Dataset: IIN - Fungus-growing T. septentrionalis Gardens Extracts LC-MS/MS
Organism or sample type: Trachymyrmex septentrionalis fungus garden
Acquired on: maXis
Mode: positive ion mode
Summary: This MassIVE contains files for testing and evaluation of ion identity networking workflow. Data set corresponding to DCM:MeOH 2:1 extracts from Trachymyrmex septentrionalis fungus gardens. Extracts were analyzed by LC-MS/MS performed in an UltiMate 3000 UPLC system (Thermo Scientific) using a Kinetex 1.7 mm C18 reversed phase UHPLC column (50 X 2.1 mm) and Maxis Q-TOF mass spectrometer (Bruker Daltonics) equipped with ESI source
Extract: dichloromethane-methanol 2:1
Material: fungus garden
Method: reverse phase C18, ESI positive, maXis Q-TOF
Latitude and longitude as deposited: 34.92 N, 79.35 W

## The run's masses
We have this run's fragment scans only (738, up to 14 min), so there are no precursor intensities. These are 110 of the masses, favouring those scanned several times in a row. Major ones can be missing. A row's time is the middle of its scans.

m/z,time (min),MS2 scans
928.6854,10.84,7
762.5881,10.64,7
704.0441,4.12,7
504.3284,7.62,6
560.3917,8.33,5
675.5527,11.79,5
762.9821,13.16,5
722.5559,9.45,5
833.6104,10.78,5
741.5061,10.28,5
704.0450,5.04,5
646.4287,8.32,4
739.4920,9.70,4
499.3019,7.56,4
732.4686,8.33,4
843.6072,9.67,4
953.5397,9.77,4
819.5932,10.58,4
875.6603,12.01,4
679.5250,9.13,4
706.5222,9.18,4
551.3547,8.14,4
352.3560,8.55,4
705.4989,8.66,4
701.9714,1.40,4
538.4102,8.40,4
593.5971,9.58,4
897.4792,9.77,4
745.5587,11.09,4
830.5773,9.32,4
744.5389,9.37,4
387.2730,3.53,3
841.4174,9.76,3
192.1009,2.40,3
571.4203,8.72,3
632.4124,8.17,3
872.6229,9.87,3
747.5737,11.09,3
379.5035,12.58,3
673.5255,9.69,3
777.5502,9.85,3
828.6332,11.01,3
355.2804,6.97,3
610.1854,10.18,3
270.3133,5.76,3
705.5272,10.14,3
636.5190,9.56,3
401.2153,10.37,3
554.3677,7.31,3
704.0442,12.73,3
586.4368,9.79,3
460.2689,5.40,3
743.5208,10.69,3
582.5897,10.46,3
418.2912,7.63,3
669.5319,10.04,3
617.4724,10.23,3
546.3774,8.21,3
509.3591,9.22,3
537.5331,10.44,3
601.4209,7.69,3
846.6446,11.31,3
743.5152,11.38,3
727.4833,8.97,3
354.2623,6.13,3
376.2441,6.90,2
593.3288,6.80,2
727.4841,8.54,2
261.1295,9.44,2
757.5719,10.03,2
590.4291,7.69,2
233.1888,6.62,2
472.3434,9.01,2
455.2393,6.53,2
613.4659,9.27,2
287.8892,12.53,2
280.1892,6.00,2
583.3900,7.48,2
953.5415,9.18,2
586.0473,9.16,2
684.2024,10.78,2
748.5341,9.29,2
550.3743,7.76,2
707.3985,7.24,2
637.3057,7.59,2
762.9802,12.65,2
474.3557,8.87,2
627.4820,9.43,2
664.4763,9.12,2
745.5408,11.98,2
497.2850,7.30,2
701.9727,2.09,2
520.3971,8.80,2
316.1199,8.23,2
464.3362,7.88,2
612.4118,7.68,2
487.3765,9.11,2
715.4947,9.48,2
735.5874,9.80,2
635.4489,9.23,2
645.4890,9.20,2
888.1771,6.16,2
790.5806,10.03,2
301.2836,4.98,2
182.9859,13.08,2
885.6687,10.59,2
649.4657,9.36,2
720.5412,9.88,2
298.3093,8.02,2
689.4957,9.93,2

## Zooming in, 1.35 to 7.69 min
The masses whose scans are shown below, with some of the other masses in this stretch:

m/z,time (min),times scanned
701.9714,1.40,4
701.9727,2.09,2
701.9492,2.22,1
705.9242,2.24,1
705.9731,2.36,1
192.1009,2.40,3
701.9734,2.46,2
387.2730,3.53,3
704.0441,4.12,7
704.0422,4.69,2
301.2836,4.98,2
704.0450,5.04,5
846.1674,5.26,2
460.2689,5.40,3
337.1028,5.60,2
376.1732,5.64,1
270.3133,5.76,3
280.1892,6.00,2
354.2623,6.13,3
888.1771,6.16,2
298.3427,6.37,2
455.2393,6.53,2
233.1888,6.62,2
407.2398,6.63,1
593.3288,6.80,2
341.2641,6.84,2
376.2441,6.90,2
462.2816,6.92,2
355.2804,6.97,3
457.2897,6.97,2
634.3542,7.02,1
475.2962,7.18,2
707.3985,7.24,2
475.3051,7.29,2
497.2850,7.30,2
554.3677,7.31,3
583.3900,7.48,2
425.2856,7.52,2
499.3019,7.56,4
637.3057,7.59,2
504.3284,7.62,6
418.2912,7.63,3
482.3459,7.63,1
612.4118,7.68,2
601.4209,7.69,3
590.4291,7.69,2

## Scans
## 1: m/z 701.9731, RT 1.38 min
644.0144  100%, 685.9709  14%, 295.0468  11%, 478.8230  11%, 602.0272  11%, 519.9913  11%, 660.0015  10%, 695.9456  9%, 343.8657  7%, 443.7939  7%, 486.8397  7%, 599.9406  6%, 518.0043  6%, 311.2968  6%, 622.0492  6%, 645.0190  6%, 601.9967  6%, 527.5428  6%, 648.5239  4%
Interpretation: C20H23BrFKNO18+ fits the precursor's mass; [M+K]+ of C20H23BrFNO18. Structure not assigned.
Peak formulas, by exact mass: 622.0492 = C20H22FKNO18+ loss of HBr; 644.0144 = C20H23BrNO18+ loss of FK

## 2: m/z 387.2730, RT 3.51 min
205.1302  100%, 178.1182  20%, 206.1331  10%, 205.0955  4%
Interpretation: The ion is C20H36N4NaO2+.
Peak formulas, by exact mass: 205.1302 = C10H18N2NaO+ loss of C10H18N2O

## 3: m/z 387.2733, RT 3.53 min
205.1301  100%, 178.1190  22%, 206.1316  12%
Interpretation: The ion is C20H36N4NaO2+.
Peak formulas, by exact mass: 205.1301 = C10H18N2NaO+ loss of C10H18N2O

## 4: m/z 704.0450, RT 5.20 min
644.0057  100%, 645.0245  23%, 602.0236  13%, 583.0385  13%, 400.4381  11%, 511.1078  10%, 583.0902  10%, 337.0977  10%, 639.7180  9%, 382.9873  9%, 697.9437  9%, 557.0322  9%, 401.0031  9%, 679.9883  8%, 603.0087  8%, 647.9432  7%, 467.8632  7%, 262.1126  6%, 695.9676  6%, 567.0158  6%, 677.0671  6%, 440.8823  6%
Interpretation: C19H22ClF3N3O20+ fits the precursor's mass; [M+H]+ of C19H21ClF3N3O20. Structure not assigned.
Peak formulas, by exact mass: 583.0902 = C17H22F3N2O17+ loss of C2ClNO3; 645.0245 = C17H20ClF2N2O20+ loss of C2H2FN

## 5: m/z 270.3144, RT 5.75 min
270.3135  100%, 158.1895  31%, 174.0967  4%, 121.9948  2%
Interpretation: The ion is C18H40N+. Likely class: Organonitrogen compounds.
Peak formulas, by exact mass: 158.1895 = C10H24N+ loss of C8H16; 270.3135 = C18H40N+ precursor

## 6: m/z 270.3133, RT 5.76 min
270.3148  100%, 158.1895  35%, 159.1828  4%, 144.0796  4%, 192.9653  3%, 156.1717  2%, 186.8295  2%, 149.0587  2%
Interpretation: The ion is C18H40N+. This scan alone may not settle the call.
Peak formulas, by exact mass: 158.1895 = C10H24N+ loss of C8H16; 270.3148 = C18H40N+ precursor

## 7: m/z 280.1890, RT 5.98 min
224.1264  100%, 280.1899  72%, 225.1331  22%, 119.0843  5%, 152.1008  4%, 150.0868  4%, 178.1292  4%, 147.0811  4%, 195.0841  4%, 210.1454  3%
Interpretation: Best ion formula, uncertain: C16H26NO3+. This scan alone may not settle the call.
Peak formulas, by exact mass: 119.0843 = C9H11+ loss of C7H15NO3; 224.1264 = C12H18NO3+ loss of C4H8; 280.1899 = C16H26NO3+ precursor
Chance of each structure for C16H25NO3 [M+H]+: Axomadol, COc1cccc(C2(O)CC(O)CCC2CN(C)C)c1, p=0.11; none of these, p=0.89

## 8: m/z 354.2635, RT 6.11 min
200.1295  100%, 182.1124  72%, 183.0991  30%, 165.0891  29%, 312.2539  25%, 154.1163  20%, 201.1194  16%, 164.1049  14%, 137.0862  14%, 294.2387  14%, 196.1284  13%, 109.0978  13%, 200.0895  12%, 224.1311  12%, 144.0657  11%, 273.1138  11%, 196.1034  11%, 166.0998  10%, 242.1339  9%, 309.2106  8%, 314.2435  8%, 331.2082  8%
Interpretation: Best ion formula, uncertain: C20H36NO4+. Much of the strong signal is not assigned to this ion.

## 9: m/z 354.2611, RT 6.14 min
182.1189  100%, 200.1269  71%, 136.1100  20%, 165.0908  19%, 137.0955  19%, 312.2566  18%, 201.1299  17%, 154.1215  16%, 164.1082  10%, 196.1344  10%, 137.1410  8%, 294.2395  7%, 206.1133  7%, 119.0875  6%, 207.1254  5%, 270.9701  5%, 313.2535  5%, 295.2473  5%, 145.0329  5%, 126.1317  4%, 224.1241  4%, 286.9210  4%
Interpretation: The ion is C20H36NO4+.
Peak formulas, by exact mass: 137.0955 = C9H13O+; 154.1215 = C9H16NO+; 164.1082 = C10H14NO+ loss of C10H22O3; 165.0908 = C10H13O2+ loss of C10H23NO2; 182.1189 = C10H16NO2+ loss of C10H20O2; 196.1344 = C11H18NO2+ loss of C9H18O2; 200.1269 = C10H18NO3+ loss of C10H18O

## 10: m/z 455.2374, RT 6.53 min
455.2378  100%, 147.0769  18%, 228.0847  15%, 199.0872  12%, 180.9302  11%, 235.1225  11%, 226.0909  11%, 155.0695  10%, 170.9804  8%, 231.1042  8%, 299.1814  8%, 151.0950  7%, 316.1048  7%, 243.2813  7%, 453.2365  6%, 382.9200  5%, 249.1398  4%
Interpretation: Tentative formulas, best first: C22H35N2O8+, score 0.13.

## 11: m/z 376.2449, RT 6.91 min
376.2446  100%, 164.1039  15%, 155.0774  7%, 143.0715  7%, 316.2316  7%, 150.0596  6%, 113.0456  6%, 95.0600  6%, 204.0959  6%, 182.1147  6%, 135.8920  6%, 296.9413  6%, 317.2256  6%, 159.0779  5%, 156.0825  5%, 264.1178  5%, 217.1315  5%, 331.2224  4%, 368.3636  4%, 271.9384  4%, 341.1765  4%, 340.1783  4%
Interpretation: Best ion formula, uncertain: C20H35NNaO4+. This scan alone may not settle the call.

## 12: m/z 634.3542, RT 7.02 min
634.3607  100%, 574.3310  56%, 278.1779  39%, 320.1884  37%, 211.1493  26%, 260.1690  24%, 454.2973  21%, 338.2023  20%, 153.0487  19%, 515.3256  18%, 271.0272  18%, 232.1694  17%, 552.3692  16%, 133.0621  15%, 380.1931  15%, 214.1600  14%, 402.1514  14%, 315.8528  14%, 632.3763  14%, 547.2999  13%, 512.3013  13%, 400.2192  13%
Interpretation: Best ion formula, uncertain: C30H48N7O8+. This spectrum alone may not be enough to confirm it.
Peak formulas, by exact mass: 214.1600 = C15H20N+; 232.1694 = C15H22NO+; 320.1884 = C19H22N5+; 338.2023 = C12H28N5O6+; 380.1931 = C17H26N5O5+; 400.2192 = C17H30N5O6+; 512.3013 = C26H38N7O4+ loss of C4H10O4; 515.3256 = C28H43N4O5+ loss of C2H5N3O3; 574.3310 = C28H44N7O6+ loss of C2H4O2; 634.3607 = C30H48N7O8+ precursor

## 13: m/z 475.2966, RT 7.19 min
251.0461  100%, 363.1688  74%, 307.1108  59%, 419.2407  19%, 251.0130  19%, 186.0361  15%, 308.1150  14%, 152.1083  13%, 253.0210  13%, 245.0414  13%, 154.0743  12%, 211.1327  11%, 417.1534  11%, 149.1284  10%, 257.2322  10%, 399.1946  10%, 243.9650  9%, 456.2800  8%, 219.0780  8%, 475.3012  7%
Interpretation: [M+H]+ of C28H43O4P; best candidate, uncertain: bis(2,4-ditert-butylphenyl) hydrogen phosphate, CC(C)(C)c1ccc(OP(=O)(O)Oc2ccc(C(C)(C)C)cc2C(C)(C)C)c(C(C)(C)C)c1. Likely class: Organic phosphoric acids and derivatives.
Peak formulas, by exact mass: 219.0780 = C9H16O4P+; 251.0461 = C12H12O4P+; 307.1108 = C16H20O4P+ loss of C12H24; 363.1688 = C20H28O4P+ loss of C8H16; 475.3012 = C28H44O4P+ precursor
Chance of each structure for C28H43O4P [M+H]+: bis(2,4-ditert-butylphenyl) hydrogen phosphate, CC(C)(C)c1ccc(OP(=O)(O)Oc2ccc(C(C)(C)C)cc2C(C)(C)C)c(C(C)(C)C)c1, p=0.67; none of these, p=0.33

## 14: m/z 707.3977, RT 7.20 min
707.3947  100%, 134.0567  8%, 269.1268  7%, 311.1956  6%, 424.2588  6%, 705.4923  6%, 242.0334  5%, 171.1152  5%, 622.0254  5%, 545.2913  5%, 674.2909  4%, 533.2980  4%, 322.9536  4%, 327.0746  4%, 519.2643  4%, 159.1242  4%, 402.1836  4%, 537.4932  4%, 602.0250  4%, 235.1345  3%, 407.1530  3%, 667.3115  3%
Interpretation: Best ion formula, uncertain: C36H60NaO12+. Another ion of the same compound would help confirm this.

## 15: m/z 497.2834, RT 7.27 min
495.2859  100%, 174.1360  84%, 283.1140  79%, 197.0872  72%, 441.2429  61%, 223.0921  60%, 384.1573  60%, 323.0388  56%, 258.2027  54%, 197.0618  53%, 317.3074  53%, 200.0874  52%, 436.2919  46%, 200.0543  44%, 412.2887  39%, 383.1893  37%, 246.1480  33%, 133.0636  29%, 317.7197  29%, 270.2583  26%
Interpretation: Best ion formula, uncertain: C28H42NaO6+. Another ion of the same compound would help confirm this.

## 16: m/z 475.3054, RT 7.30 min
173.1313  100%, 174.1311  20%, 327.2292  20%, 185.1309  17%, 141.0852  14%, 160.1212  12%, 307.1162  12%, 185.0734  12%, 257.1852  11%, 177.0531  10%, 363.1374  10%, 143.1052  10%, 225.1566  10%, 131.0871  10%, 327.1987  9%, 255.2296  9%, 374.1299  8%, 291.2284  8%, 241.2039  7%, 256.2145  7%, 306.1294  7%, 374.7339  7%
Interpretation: Best ion formula, uncertain: C28H43O6+. This scan alone may not settle the call.
Peak formulas, by exact mass: 143.1052 = C8H15O2+; 173.1313 = C13H17+; 177.0531 = C10H9O3+; 185.1309 = C14H17+; 255.2296 = C16H31O2+; 307.1162 = C16H19O6+ loss of C12H24; 327.2292 = C22H31O2+ loss of C6H12O4

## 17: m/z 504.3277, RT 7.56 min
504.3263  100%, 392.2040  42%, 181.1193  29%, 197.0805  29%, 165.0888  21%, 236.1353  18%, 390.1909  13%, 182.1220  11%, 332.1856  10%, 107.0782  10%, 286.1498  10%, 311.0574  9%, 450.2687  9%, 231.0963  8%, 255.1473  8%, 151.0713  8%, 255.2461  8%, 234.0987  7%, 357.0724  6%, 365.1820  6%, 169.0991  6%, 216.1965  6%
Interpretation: Ion C27H47NNaO6+, likely [M+Na]+ of C27H47NO6; structure open. This scan alone may not settle the call.
Peak formulas, by exact mass: 165.0888 = C8H14NaO2+; 181.1193 = C9H18NaO2+; 197.0805 = C10H13O4+; 216.1965 = C12H26NO2+; 234.0987 = C9H16NO6+; 332.1856 = C17H27NNaO4+ loss of C10H20O2; 390.1909 = C19H29NNaO6+ loss of C8H18; 392.2040 = C19H31NNaO6+ loss of C8H16; 504.3263 = C27H47NNaO6+ precursor

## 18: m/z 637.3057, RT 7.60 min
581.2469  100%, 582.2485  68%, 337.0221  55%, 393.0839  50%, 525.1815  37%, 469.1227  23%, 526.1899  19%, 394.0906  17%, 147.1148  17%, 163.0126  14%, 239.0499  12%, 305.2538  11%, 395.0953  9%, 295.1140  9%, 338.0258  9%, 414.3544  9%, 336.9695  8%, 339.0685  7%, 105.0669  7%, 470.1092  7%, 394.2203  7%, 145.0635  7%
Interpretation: Neutral losses: C4H8 to 581.2469. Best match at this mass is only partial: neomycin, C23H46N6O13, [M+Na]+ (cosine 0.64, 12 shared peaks).

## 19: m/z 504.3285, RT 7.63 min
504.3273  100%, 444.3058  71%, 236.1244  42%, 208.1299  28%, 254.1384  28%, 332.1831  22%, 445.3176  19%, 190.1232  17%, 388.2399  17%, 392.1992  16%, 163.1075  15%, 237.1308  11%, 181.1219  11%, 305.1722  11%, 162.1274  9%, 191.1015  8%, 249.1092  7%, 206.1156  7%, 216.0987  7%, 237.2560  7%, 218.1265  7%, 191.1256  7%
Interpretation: Best ion formula, uncertain: C27H47NNaO6+.
Peak formulas, by exact mass: 162.1274 = C11H16N+; 181.1219 = C11H17O2+; 190.1232 = C12H16NO+; 206.1156 = C10H17NNaO2+; 208.1299 = C10H19NNaO2+; 216.0987 = C11H15NNaO2+; 236.1244 = C11H19NNaO3+; 237.2560 = C17H33+; 249.1092 = C12H18NaO4+; 254.1384 = C13H20NO4+; 332.1831 = C17H27NNaO4+ loss of C10H20O2; 444.3058 = C25H43NNaO4+ loss of C2H4O2; 504.3273 = C27H47NNaO6+ precursor

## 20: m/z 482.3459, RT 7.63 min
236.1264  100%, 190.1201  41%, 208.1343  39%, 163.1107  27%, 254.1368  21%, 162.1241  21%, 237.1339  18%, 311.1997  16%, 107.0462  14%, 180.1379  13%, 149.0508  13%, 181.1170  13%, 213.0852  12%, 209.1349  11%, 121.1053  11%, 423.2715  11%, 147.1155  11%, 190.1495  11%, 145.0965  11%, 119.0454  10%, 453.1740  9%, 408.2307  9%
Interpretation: Elutes with scan 17, and the two masses fit one molecule, C27H47NO6, as [M+Na]+ there and [M+H]+ here. So this ion is probably C27H48NO6+.
Peak formulas, by exact mass: 147.1155 = C11H15+; 163.1107 = C11H15O+; 180.1379 = C11H18NO+; 208.1343 = C12H18NO2+; 236.1264 = C13H18NO3+; 237.1339 = C10H21O6+; 254.1368 = C13H20NO4+; 423.2715 = C24H39O6+ loss of C3H9N

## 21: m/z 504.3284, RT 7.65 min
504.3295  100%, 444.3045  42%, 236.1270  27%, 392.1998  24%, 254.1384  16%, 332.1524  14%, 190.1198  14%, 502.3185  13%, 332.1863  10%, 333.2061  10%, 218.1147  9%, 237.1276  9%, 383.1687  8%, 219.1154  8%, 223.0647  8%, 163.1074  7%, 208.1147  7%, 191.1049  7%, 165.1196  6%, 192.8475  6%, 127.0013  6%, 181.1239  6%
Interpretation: The ion is C27H47NNaO6+. This scan alone may not settle the call.

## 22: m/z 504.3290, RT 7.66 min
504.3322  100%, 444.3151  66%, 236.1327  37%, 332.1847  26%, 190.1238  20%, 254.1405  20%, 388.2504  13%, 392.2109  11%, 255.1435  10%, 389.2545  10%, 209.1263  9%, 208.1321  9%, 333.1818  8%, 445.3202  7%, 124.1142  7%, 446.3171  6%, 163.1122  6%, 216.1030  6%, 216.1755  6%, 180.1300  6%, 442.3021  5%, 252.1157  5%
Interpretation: Best ion formula, uncertain: C27H47NNaO6+.

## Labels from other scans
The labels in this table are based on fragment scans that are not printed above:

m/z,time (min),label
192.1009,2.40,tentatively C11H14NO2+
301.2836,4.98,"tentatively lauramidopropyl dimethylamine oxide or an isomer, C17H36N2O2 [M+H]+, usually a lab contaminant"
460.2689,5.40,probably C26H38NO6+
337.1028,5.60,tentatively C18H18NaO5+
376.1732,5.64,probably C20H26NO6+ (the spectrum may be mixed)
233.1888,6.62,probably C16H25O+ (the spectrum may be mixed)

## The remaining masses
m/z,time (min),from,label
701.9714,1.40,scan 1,probably C20H23BrFNO18 [M+K]+
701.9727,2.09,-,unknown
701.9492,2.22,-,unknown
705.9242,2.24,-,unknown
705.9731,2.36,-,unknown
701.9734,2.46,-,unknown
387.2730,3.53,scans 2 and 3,C20H36N4NaO2+
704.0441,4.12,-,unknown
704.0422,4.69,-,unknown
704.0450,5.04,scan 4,probably C19H21ClF3N3O20 [M+H]+
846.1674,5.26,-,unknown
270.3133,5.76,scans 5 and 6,C18H40N+
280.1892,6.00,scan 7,tentatively C16H26NO3+
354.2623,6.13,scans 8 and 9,tentatively C20H36NO4+ (the spectrum may be mixed)
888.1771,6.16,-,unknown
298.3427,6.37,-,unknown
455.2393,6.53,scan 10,unknown
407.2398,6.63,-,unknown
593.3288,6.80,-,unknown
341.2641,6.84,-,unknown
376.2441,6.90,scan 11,tentatively C20H35NNaO4+
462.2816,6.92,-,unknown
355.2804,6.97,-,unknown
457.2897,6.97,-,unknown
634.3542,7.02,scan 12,tentatively C30H48N7O8+
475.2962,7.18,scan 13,"tentatively bis(2,4-ditert-butylphenyl) hydrogen phosphate, C28H43O4P [M+H]+, usually a lab contaminant"
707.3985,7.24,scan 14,tentatively C36H60NaO12+
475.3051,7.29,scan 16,tentatively C28H43O6+
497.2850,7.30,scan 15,tentatively C28H42NaO6+
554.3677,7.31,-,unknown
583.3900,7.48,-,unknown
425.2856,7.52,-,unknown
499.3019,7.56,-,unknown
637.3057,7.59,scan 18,unknown
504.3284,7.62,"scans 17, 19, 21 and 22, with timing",probably [M+Na]+ of the molecule that gives 482.3459 (C27H47NO6)
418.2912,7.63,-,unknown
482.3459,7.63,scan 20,probably C27H47NO6 [M+H]+
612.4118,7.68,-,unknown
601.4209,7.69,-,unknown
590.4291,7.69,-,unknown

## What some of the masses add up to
- At 7.63 min, 2 masses probably come from one molecule, C27H47NO6: 482.3459 [M+H]+ and 504.3284 [M+Na]+.